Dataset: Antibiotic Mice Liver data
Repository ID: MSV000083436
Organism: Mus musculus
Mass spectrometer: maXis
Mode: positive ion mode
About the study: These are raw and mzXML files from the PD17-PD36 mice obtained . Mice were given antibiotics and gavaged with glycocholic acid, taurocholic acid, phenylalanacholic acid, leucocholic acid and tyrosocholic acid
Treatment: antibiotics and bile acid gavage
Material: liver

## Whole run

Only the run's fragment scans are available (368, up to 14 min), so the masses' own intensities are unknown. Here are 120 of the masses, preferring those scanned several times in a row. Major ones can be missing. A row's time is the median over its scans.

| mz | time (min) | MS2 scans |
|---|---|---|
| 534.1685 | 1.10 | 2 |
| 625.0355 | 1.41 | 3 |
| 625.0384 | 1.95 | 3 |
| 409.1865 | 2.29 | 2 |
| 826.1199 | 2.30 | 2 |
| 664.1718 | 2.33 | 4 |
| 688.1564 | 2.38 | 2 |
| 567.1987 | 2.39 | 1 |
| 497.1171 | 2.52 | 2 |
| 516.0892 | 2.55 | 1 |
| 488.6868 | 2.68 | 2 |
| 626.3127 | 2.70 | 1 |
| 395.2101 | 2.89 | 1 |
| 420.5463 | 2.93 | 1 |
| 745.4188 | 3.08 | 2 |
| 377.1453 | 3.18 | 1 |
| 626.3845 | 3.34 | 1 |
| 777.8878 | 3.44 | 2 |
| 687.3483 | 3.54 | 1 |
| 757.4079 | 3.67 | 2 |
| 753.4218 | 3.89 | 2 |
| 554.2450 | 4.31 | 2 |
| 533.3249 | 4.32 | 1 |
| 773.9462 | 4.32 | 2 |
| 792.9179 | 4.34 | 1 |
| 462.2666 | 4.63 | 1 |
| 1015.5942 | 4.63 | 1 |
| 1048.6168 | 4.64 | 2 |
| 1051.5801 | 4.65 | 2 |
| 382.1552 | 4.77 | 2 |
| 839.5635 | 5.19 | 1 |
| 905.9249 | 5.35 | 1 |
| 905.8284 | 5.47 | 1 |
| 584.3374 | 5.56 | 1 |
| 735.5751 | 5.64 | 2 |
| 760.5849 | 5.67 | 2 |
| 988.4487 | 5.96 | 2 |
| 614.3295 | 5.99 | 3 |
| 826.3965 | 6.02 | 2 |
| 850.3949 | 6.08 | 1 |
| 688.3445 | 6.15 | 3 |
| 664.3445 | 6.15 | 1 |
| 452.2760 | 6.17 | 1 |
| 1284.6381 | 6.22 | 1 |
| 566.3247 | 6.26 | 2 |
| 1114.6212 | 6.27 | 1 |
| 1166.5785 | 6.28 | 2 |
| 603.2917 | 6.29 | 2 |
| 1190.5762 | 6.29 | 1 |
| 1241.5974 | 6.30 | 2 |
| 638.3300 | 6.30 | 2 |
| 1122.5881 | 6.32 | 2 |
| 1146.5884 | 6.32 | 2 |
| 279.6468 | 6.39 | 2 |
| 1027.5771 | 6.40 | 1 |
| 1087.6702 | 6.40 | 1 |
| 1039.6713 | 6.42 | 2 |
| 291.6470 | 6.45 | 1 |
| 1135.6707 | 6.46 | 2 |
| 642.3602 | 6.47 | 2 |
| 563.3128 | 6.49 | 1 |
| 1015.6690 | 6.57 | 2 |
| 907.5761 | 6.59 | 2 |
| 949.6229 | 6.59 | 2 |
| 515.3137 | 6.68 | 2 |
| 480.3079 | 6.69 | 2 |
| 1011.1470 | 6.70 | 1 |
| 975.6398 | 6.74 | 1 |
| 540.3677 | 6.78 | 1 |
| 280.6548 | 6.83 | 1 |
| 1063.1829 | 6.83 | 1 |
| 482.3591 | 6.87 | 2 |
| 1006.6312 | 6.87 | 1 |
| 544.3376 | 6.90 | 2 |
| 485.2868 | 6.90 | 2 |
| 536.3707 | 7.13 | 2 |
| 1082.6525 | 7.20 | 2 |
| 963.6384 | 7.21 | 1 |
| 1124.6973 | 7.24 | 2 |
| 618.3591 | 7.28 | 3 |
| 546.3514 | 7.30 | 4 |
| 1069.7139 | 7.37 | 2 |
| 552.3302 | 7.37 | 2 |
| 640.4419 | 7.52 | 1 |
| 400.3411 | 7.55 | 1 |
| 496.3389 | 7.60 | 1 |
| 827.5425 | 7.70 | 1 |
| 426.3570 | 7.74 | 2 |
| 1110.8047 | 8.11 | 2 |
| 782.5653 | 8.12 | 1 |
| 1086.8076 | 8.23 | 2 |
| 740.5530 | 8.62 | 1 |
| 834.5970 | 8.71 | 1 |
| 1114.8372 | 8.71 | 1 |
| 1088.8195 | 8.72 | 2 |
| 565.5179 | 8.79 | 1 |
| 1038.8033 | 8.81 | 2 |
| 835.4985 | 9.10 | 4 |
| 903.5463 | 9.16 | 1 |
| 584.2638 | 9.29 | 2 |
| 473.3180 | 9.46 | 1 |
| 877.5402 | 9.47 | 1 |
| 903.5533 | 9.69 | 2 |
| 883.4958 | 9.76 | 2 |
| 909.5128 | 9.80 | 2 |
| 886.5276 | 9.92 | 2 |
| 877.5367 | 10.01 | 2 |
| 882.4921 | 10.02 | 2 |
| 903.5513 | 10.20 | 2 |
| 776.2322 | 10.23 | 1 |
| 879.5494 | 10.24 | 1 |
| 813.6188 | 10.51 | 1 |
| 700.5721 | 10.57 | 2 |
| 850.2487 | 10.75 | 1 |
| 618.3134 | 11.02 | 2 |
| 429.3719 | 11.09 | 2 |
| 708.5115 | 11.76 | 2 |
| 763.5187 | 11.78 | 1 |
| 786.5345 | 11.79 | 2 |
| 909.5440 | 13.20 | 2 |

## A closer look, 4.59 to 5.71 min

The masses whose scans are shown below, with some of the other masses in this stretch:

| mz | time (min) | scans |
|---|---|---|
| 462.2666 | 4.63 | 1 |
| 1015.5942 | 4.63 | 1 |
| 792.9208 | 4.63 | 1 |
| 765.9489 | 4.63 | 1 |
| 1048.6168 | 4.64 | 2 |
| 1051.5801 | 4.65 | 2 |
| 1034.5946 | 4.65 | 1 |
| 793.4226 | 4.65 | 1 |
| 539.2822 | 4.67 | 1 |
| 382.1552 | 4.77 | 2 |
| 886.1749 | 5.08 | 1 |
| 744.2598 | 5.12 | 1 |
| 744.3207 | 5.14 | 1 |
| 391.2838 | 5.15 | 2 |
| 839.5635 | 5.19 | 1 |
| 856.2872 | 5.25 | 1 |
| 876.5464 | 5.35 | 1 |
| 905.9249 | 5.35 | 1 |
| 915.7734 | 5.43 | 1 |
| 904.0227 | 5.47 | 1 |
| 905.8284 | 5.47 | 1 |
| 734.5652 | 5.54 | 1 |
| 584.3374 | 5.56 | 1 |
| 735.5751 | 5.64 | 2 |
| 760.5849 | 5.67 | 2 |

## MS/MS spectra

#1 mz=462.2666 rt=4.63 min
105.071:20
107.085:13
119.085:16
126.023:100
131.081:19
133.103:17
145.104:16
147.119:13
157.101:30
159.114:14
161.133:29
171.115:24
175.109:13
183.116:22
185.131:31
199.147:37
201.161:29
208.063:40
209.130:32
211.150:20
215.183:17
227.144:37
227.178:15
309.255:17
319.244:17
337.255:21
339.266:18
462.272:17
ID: Low-mass fragments fit 157.101 C12H13+, 131.081 C5H11N2O2+, 119.085 C9H11+, 107.085 C8H11+. Formula: undetermined. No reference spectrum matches.

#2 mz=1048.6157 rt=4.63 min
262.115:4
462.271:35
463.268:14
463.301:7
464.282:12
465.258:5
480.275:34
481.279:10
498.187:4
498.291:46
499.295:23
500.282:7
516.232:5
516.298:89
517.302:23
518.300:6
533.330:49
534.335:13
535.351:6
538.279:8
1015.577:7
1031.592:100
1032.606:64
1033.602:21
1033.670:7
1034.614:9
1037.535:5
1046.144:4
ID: Tentative composition C52H94N3O14S2+. This ion alone may not settle the call.

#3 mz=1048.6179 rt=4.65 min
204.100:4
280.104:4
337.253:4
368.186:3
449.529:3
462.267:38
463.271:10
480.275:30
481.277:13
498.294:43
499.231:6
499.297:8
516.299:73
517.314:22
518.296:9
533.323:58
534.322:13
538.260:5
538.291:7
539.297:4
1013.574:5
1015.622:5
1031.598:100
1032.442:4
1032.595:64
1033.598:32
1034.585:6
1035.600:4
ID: Ion formula C52H94N3O14S2+; adduct and structure open. This ion alone may not settle the call.
Peak assignments:
  1032.595 C52H92N2O14S2+•
  1013.574 C52H89N2O13S2+ (H2O + NH3 lost)
  204.100 C12H14NO2+

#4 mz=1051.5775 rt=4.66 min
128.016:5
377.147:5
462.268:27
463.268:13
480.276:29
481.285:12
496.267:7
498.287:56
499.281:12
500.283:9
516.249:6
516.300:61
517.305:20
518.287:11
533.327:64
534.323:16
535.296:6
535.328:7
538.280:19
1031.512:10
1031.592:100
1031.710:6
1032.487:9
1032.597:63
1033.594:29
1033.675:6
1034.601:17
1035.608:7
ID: Tentative composition C54H89N2O14P2+. The call may need more than this one scan. Some main peaks are unassigned, so the spectrum may be mixed.

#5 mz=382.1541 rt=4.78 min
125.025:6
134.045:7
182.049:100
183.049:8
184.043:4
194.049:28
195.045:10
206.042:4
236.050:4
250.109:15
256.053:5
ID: [M+H]+ of C16H23N5O4S, probably CSc1nc(NCC=C(C)C)c2ncn(C3OC(CO)C(O)C3O)c2n1.
Peak assignments:
  256.053 C13H10N3OS+
  250.109 C10H20NO4S+
  195.045 C8H9N3OS+•
  194.049 C7H8N5S+
  184.043 C8H10NO2S+
  182.049 C6H8N5S+
  134.045 C4H8NO4+
Chance of each structure for C16H23N5O4S [M+H]+:
  CSc1nc(NCC=C(C)C)c2ncn(C3OC(CO)C(O)C3O)c2n1: 0.75
  none of these: 0.25

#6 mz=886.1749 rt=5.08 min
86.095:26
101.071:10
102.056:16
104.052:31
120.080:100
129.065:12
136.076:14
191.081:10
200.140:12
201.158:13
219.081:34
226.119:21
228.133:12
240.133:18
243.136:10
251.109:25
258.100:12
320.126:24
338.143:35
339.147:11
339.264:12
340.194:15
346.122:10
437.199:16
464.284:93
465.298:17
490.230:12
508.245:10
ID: Low-mass fragments fit 136.076 C8H10NO+, 129.065 C5H9N2O2+, 120.080 C8H10N+, 101.071 C4H9N2O+. Often a marker: 120.080 (phenylalanine immonium); isomers are possible. Formula: undetermined. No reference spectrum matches.

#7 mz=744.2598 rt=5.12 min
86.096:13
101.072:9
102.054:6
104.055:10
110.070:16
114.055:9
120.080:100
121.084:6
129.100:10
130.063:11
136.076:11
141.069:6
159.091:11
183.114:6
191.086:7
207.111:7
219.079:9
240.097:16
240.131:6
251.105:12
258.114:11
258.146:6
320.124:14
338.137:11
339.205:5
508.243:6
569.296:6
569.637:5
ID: Low-mass fragments fit 159.091 C10H11N2+, 141.069 C11H9+, 120.080 C8H10N+, 114.055 C5H8NO2+, 110.070 C5H8N3+, 86.096 C5H12N+. Often a marker: 120.080 (phenylalanine immonium), 110.070 (histidine immonium); isomers are possible. Formula: undetermined. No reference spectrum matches.

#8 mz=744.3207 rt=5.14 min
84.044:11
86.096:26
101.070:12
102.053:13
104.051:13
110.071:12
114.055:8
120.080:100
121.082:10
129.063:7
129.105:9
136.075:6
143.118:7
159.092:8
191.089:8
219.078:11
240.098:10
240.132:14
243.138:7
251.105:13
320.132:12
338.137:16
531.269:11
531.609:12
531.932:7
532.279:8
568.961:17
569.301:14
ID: Low-mass fragments fit 120.080 C8H10N+, 110.071 C5H8N3+, 101.070 C4H9N2O+, 86.096 C5H12N+, 84.044 C4H6NO+. Often a marker: 120.080 (phenylalanine immonium), 86.096 (leucine or isoleucine immonium); isomers are possible. Formula: undetermined. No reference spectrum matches.

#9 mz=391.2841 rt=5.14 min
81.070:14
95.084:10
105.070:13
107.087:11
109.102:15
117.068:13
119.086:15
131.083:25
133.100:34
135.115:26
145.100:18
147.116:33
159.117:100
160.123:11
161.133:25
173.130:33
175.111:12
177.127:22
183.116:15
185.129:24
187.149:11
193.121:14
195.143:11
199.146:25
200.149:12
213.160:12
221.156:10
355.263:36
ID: Ion formula C24H39O4+; adduct and structure open.
Peak assignments:
  199.146 C15H19+
  193.121 C12H17O2+
  183.116 C14H15+
  177.127 C12H17O+
  175.111 C12H15O+
  161.133 C12H17+
  159.117 C12H15+
  147.116 C11H15+
  145.100 C11H13+
  133.100 C10H13+
  119.086 C9H11+
  109.102 C8H13+
  105.070 C8H9+
  81.070 C6H9+

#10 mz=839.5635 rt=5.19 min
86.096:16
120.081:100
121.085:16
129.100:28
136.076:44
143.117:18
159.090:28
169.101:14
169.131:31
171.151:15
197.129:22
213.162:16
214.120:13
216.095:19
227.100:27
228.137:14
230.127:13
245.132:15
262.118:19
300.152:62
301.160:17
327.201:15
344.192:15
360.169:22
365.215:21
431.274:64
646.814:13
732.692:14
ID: Low-mass fragments fit 169.101 C13H13+, 120.081 C8H10N+, 86.096 C5H12N+. Often a marker: 120.081 (phenylalanine immonium), 86.096 (leucine or isoleucine immonium); isomers are possible. Formula: undetermined. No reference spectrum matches.

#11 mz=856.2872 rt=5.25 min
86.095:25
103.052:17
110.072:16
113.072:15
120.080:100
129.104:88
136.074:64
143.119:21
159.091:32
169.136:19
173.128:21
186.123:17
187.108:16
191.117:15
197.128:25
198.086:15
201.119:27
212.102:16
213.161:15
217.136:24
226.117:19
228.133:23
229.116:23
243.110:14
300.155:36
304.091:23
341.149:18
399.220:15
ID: Low-mass fragments fit 173.128 C8H17N2O2+, 159.091 C10H11N2+, 120.080 C8H10N+. Often a marker: 159.091 (tryptophan immonium), 120.080 (phenylalanine immonium); isomers are possible. Formula: undetermined. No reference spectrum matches.

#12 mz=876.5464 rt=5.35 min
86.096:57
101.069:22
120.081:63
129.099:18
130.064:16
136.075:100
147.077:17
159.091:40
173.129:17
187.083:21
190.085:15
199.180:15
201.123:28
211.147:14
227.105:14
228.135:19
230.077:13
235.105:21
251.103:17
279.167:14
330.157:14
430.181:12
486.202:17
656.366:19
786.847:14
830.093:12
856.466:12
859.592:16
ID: Low-mass fragments fit 159.091 C10H11N2+, 136.075 C8H10NO+, 120.081 C8H10N+, 86.096 C5H12N+. Often a marker: 159.091 (tryptophan immonium), 136.075 (tyrosine immonium), 120.081 (phenylalanine immonium); isomers are possible. Formula: undetermined. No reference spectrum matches.

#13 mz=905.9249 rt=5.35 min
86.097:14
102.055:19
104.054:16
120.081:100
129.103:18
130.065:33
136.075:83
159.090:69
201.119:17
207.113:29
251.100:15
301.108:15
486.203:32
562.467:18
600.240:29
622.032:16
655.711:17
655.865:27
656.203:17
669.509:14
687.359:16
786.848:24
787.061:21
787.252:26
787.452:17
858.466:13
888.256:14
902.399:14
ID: Low-mass fragments fit 130.065 C9H8N+. Often a marker: 130.065 (indole methylene); isomers are possible. Formula: undetermined. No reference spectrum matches.

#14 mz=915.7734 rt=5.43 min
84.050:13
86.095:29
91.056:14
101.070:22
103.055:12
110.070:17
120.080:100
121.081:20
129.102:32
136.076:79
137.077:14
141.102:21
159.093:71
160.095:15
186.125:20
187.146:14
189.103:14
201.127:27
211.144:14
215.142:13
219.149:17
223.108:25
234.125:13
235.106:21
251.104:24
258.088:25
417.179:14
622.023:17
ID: Low-mass fragments fit 141.102 C7H13N2O+, 129.102 C6H13N2O+, 120.080 C8H10N+, 101.070 C4H9N2O+. Often a marker: 120.080 (phenylalanine immonium); isomers are possible. Formula: undetermined. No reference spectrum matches.

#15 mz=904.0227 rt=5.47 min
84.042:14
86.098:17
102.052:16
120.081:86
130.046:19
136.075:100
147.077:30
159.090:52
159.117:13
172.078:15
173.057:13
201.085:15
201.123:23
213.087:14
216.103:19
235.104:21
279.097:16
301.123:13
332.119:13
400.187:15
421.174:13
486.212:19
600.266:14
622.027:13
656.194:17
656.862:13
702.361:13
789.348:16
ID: Low-mass fragments fit 159.117 C12H15+, 120.081 C8H10N+. Often a marker: 120.081 (phenylalanine immonium); isomers are possible. Formula: undetermined. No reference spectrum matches.

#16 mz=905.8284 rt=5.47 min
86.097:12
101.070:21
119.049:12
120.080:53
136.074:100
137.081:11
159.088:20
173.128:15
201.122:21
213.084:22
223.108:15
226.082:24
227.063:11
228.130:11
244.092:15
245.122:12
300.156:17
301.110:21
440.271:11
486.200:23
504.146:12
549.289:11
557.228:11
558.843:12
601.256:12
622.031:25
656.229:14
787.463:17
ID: Low-mass fragments fit 173.128 C8H17N2O2+, 120.080 C8H10N+, 86.097 C5H12N+. Often a marker: 120.080 (phenylalanine immonium); isomers are possible. Formula: undetermined. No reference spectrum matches.

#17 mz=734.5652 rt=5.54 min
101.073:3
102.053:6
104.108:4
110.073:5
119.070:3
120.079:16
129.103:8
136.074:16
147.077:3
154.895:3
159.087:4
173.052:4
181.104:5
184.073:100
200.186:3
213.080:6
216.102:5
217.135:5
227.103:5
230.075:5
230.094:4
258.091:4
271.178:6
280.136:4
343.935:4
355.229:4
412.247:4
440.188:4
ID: Level 3: PC 32:0 | C40H80NO8P | [M+H]+.
Peak assignments:
  227.103 C8H20O5P+
  216.102 C13H14NO2+
  136.074 C8H10NO+

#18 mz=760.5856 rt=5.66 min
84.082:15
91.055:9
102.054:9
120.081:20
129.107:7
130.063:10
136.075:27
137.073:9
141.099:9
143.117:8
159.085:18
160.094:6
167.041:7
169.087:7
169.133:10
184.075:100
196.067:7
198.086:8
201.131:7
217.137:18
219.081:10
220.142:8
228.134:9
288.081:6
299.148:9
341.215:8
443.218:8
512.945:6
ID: Likely the lipid PC 34:1 (C42H82NO8P, [M+H]+).
Peak assignments:
  136.075 C8H10NO+
  120.081 C8H10N+
  102.054 C4H8NO2+

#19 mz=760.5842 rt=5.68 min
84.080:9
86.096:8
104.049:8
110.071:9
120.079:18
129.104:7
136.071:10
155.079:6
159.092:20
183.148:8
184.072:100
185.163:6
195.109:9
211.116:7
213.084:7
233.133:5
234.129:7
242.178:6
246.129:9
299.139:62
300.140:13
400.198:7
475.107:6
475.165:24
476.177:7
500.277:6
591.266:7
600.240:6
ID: PC 34:1, C42H82NO8P, [M+H]+; phosphatidylcholine by its class-specific fragments.
Peak assignments:
  299.139 C15H24O4P+
  104.049 C7H6N+
  86.096 C5H12N+
  84.080 C5H10N+

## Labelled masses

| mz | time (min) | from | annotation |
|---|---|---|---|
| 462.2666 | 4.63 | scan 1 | unknown |
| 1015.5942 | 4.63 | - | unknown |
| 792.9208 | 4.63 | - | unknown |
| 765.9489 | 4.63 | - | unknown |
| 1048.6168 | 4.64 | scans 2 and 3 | tentatively C52H94N3O14S2+ |
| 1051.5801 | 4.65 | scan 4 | tentatively C54H89N2O14P2+ (the spectrum may be mixed) |
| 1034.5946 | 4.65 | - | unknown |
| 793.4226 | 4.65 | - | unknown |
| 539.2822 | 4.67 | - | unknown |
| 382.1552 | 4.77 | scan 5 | likely CSc1nc(NCC=C(C)C)c2ncn(C3OC(CO)C(O)C3O)c2n1, C16H23N5O4S [M+H]+ |
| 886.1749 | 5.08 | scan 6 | unknown |
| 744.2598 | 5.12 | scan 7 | unknown |
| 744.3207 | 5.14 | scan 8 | unknown |
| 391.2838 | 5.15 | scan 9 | C24H39O4+ |
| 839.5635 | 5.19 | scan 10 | unknown |
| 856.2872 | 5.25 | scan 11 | unknown |
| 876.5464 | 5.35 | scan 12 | unknown |
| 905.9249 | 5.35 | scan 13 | unknown |
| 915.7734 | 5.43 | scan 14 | unknown |
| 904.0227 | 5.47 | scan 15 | unknown |
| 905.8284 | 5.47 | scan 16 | unknown |
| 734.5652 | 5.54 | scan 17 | PC 32:0, C40H80NO8P [M+H]+ |
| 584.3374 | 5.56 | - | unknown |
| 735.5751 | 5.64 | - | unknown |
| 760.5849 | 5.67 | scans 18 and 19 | likely PC 34:1, C42H82NO8P [M+H]+ |